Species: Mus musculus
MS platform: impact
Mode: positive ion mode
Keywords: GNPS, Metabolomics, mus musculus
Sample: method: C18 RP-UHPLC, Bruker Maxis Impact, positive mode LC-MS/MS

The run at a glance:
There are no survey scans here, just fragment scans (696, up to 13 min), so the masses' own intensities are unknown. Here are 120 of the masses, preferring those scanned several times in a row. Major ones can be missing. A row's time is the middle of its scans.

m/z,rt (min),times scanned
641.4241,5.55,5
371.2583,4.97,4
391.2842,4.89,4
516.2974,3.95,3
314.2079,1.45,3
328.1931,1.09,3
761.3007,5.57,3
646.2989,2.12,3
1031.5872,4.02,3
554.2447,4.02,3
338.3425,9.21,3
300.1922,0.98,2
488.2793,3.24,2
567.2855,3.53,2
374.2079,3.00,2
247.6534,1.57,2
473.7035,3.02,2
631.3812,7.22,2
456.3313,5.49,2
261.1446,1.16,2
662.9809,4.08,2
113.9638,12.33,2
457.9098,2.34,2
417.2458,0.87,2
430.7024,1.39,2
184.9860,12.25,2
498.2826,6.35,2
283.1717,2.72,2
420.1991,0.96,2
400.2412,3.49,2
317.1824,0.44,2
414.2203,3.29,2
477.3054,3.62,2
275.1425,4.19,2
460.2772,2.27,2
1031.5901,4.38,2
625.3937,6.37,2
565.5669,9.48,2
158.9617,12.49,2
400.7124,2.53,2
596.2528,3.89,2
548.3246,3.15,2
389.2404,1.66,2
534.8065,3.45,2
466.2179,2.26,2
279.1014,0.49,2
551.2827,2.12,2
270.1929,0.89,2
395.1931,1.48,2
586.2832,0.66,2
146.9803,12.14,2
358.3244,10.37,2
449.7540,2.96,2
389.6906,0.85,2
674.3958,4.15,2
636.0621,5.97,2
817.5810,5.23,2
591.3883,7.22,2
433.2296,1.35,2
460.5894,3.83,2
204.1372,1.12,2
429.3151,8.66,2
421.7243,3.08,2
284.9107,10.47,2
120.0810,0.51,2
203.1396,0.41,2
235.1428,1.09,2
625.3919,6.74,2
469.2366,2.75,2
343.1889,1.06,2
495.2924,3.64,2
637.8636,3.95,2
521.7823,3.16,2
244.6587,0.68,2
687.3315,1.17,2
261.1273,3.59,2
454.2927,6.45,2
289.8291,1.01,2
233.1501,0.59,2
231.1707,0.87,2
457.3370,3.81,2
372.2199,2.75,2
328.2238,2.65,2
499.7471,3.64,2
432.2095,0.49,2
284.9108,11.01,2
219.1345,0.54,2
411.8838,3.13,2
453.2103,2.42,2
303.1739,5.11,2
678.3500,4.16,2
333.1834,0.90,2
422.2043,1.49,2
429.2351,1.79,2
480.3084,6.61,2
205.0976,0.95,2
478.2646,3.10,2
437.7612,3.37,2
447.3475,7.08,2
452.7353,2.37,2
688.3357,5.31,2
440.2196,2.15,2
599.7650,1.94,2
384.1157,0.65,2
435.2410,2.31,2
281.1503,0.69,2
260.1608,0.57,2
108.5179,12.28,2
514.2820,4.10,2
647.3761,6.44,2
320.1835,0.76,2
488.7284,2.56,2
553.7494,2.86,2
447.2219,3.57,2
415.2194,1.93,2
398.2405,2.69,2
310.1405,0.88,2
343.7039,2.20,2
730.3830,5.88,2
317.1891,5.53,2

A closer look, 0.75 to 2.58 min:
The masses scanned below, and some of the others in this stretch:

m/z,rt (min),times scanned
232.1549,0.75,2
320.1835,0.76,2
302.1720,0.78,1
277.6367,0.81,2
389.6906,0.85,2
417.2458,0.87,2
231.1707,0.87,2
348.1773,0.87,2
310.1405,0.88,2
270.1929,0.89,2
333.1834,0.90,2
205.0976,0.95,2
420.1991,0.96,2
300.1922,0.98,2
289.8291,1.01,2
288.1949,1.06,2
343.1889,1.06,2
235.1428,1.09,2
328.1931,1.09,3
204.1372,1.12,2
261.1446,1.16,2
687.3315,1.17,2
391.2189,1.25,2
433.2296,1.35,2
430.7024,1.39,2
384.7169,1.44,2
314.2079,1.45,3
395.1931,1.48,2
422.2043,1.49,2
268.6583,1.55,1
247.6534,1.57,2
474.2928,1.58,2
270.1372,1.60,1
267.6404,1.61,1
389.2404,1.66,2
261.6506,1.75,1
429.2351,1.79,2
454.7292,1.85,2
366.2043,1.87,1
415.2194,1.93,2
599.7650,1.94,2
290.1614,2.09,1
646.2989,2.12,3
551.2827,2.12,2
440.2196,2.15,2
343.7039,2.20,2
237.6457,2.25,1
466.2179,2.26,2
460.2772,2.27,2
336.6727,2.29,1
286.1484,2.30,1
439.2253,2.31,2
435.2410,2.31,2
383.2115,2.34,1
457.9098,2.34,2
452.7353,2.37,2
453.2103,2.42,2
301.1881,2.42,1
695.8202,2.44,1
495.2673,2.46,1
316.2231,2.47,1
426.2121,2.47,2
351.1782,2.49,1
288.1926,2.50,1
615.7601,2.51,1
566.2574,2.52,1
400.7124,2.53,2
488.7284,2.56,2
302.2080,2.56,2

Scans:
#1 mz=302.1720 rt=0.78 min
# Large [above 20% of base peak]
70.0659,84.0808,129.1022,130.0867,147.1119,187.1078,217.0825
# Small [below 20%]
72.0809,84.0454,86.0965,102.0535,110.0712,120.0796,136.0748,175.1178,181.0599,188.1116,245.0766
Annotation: Tentative composition C13H24N3O5+.
Annotated peaks:
70.0659 C4H8N+
72.0809 C4H10N+
84.0454 C4H6NO+
84.0808 C5H10N+
86.0965 C5H12N+
110.0712 C5H8N3+
130.0867 C6H12NO2+
187.1078 C8H15N2O3+
217.0825 C8H13N2O5+ (loss of C5H11N)

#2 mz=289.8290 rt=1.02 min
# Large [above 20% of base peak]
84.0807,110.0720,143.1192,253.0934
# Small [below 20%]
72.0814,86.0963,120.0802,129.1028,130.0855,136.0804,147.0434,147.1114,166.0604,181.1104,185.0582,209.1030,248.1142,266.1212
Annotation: Low-mass fragments fit 86.0963 C5H12N+, 84.0807 C5H10N+, 72.0814 C4H10N+. Formula: undetermined. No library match.

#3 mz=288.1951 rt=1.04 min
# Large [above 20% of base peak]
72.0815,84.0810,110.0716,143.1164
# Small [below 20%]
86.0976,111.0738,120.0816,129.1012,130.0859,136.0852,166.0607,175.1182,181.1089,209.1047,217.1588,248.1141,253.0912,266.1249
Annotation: Low-mass fragments fit 84.0810 C5H10N+, 72.0815 C4H10N+. Formula: undetermined. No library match.

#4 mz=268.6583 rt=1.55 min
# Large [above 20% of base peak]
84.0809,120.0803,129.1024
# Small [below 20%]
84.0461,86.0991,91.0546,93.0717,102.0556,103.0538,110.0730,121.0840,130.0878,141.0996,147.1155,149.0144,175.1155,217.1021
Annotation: Formula: undetermined. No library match.

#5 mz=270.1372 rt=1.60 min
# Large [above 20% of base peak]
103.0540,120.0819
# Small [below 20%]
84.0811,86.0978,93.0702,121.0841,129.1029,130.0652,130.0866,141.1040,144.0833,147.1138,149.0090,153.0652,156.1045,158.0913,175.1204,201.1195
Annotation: Low-mass fragments fit 103.0540 C8H7+, 93.0702 C7H9+, 84.0811 C5H10N+. Formula: undetermined. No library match.

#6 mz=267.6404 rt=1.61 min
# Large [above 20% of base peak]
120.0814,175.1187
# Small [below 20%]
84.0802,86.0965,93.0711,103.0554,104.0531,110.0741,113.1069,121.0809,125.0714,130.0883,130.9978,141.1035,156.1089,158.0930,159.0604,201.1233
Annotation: Formula: undetermined. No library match.

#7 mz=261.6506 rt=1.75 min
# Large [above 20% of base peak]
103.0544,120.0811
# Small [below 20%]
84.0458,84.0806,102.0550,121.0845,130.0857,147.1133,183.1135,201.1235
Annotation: Formula: undetermined. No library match.

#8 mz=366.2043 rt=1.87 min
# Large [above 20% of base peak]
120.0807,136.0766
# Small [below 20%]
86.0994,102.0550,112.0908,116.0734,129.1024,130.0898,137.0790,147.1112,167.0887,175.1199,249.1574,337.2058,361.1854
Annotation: Likely formula C18H27N3O5 ([M+H]+, ion C18H28N3O5+). This scan alone may not settle the call.
Annotated peaks:
102.0550 C4H8NO2+

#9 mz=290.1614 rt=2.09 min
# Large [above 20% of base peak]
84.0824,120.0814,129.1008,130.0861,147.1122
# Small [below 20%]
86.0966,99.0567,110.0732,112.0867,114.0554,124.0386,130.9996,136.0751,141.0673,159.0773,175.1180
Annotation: Low-mass fragments fit 114.0554 C5H8NO2+, 86.0966 C5H12N+. Formula: undetermined. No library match.

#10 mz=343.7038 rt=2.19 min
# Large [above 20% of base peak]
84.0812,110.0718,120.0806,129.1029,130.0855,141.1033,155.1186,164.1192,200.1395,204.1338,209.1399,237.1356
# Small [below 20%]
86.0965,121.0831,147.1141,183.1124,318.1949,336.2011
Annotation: Low-mass fragments fit 141.1033 C7H13N2O+, 86.0965 C5H12N+, 84.0812 C5H10N+. Formula: undetermined. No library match.

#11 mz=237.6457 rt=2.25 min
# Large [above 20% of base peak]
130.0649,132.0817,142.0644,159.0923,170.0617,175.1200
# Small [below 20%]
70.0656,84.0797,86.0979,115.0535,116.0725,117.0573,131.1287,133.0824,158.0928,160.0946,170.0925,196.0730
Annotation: Formula: undetermined. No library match.

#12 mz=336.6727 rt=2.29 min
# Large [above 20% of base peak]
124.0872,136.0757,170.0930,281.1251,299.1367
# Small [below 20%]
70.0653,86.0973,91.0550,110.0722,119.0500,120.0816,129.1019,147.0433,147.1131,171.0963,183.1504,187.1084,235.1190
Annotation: Low-mass fragments fit 91.0550 C7H7+, 86.0973 C5H12N+, 70.0653 C4H8N+. Formula: undetermined. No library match.

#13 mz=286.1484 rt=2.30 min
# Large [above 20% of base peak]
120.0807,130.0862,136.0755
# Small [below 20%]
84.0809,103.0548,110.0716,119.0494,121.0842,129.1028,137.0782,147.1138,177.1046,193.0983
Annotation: Low-mass fragments fit 84.0809 C5H10N+. Candidate ion formulas, none certain: C10H24NO8+, score 0.21; C14H24NO3S+, score 0.13. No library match.

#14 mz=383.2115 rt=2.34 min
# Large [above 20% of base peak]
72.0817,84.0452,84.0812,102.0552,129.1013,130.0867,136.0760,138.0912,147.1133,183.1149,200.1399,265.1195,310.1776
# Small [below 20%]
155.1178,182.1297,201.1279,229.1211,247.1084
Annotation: Low-mass fragments fit 130.0867 C6H12NO2+, 102.0552 C4H8NO2+, 84.0812 C5H10N+, 84.0452 C4H6NO+, 72.0817 C4H10N+. Formula: undetermined. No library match.

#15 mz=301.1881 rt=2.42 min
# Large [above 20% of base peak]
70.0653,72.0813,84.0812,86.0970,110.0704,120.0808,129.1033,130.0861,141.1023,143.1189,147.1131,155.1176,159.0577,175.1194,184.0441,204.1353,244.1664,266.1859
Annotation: Low-mass fragments fit 143.1189 C7H15N2O+, 86.0970 C5H12N+, 84.0812 C5H10N+, 72.0813 C4H10N+, 70.0653 C4H8N+. Formula: undetermined. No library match.

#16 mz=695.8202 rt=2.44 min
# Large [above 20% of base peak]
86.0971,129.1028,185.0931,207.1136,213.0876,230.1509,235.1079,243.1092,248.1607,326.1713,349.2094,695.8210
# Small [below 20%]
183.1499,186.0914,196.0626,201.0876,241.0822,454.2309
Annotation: Low-mass fragments fit 86.0971 C5H12N+. Formula: undetermined. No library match.

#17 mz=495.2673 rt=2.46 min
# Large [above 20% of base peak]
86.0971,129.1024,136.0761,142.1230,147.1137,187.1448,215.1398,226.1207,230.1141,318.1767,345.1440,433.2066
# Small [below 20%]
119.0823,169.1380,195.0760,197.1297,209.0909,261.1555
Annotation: Low-mass fragments fit 142.1230 C8H16NO+, 86.0971 C5H12N+. Formula: undetermined. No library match.

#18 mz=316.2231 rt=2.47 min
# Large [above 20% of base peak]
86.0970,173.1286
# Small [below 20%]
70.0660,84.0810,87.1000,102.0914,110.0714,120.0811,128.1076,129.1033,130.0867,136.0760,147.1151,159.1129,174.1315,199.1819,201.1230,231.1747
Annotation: Likely formula C15H29N3O4 ([M+H]+, ion C15H30N3O4+). This scan alone may not settle the call.
Annotated peaks:
70.0660 C4H8N+
84.0810 C5H10N+
86.0970 C5H12N+
102.0914 C5H12NO+
110.0714 C5H8N3+
128.1076 C7H14NO+
130.0867 C6H12NO2+
159.1129 C7H15N2O2+
173.1286 C8H17N2O2+
201.1230 C9H17N2O3+

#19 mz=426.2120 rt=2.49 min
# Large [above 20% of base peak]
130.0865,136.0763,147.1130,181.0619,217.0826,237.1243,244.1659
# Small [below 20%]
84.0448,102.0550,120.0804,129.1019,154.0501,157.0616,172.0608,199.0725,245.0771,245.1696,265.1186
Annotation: Low-mass fragments fit 130.0865 C6H12NO2+, 102.0550 C4H8NO2+, 84.0448 C4H6NO+. Formula: undetermined. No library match.

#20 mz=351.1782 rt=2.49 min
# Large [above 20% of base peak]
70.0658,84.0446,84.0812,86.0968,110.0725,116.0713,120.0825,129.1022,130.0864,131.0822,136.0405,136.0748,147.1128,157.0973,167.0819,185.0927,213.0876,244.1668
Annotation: Tentative composition C14H27N2O8+. The call may need more than this one scan.
Annotated peaks:
70.0658 C4H8N+
84.0446 C4H6NO+
84.0812 C5H10N+
86.0968 C5H12N+
116.0713 C5H10NO2+
130.0864 C6H12NO2+
131.0822 C5H11N2O2+
157.0973 C7H13N2O2+
167.0819 C8H11N2O2+
185.0927 C8H13N2O3+

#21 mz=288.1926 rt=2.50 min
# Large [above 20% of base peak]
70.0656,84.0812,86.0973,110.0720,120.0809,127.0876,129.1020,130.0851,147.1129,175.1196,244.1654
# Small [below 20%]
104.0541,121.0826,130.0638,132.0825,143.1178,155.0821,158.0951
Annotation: Likely formula C13H25N3O4 ([M+H]+, ion C13H26N3O4+). This scan alone may not settle the call.
Annotated peaks:
70.0656 C4H8N+
84.0812 C5H10N+
86.0973 C5H12N+
110.0720 C5H8N3+
127.0876 C6H11N2O+
143.1178 C7H15N2O+
155.0821 C7H11N2O2+
244.1654 C11H22N3O3+ (loss of C2H4O)
Possible structures for C13H25N3O4 [M+H]+ (probability):
Gly-Ile-Val, CCC(C)C(NC(=O)CN)C(=O)NC(C(=O)O)C(C)C 6%
Gly-Val-Ile, CCC(C)C(NC(=O)C(NC(=O)CN)C(C)C)C(=O)O 5%
not listed 89%

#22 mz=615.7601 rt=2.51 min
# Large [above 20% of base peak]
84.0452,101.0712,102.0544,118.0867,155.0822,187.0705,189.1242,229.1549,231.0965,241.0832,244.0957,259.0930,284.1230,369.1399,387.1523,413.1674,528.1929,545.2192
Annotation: Low-mass fragments fit 118.0867 C5H12NO2+, 102.0544 C4H8NO2+, 101.0712 C4H9N2O+, 84.0452 C4H6NO+. Formula: undetermined. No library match.

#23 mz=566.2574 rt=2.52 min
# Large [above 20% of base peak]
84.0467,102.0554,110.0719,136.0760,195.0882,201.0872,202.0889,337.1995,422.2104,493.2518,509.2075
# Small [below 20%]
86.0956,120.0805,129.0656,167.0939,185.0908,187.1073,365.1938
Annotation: Tentative composition C24H36N7O9+.
Annotated peaks:
86.0956 C5H12N+
102.0554 C4H8NO2+
110.0719 C5H8N3+
129.0656 C5H9N2O2+
167.0939 C9H13NO2+•
185.0908 C6H11N5O2+•
187.1073 C8H15N2O3+
195.0882 C8H11N4O2+
422.2104 C15H30N6O8+•

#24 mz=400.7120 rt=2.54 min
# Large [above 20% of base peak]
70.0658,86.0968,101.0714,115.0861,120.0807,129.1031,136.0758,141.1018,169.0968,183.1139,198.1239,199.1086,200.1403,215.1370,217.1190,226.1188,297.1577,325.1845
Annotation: Low-mass fragments fit 115.0861 C5H11N2O+, 101.0714 C4H9N2O+, 86.0968 C5H12N+, 70.0658 C4H8N+. Formula: undetermined. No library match.

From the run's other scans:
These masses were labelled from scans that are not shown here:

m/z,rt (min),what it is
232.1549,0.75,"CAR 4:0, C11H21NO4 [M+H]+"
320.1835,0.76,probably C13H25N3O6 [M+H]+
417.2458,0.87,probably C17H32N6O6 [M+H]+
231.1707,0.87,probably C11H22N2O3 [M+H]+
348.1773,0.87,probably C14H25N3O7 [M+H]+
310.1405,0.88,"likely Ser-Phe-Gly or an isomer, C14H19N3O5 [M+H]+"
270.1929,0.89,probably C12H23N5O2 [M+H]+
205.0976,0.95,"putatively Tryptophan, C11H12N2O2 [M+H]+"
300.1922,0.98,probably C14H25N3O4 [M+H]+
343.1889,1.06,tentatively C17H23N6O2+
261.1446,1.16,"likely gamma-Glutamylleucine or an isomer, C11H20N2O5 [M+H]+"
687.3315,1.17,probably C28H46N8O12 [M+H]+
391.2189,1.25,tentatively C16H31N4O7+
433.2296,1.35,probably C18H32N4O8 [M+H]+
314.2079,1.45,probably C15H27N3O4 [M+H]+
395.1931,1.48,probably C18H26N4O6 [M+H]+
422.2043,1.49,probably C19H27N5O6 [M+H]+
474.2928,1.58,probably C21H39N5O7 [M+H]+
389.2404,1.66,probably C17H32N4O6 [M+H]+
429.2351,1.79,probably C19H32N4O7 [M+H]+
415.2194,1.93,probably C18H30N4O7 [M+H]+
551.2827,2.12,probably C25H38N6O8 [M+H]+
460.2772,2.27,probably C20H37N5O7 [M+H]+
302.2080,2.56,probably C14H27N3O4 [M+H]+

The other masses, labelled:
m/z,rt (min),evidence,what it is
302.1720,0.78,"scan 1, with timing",probably [M+H-H2O]+ of the molecule that gives 320.1835 (C13H25N3O6)
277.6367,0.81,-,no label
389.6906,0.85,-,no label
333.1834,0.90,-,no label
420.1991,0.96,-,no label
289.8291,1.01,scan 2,no label
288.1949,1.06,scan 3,no label
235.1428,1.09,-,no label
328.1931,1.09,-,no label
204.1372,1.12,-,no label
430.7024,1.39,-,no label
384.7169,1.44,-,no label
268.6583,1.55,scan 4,no label
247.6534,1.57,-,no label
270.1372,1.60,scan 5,no label
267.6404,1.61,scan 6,no label
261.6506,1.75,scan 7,no label
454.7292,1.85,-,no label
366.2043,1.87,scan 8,probably C18H27N3O5 [M+H]+
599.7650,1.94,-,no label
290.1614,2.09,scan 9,no label
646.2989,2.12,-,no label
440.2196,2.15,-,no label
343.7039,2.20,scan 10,no label
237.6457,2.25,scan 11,no label
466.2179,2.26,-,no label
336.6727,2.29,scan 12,no label
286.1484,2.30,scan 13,no label
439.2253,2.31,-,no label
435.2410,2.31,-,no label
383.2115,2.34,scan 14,no label
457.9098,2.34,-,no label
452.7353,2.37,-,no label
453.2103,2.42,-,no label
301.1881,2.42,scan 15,no label
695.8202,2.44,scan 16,no label
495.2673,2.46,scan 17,no label
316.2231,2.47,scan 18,probably C15H29N3O4 [M+H]+
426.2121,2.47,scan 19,no label
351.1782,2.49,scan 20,tentatively C14H27N2O8+
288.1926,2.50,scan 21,probably C13H25N3O4 [M+H]+
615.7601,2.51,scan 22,no label
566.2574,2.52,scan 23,tentatively C24H36N7O9+
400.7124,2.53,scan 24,no label
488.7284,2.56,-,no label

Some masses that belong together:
- At 0.76 min, 2 masses probably come from one molecule, C13H25N3O6: 320.1835 [M+H]+ and 302.1720 [M+H-H2O]+.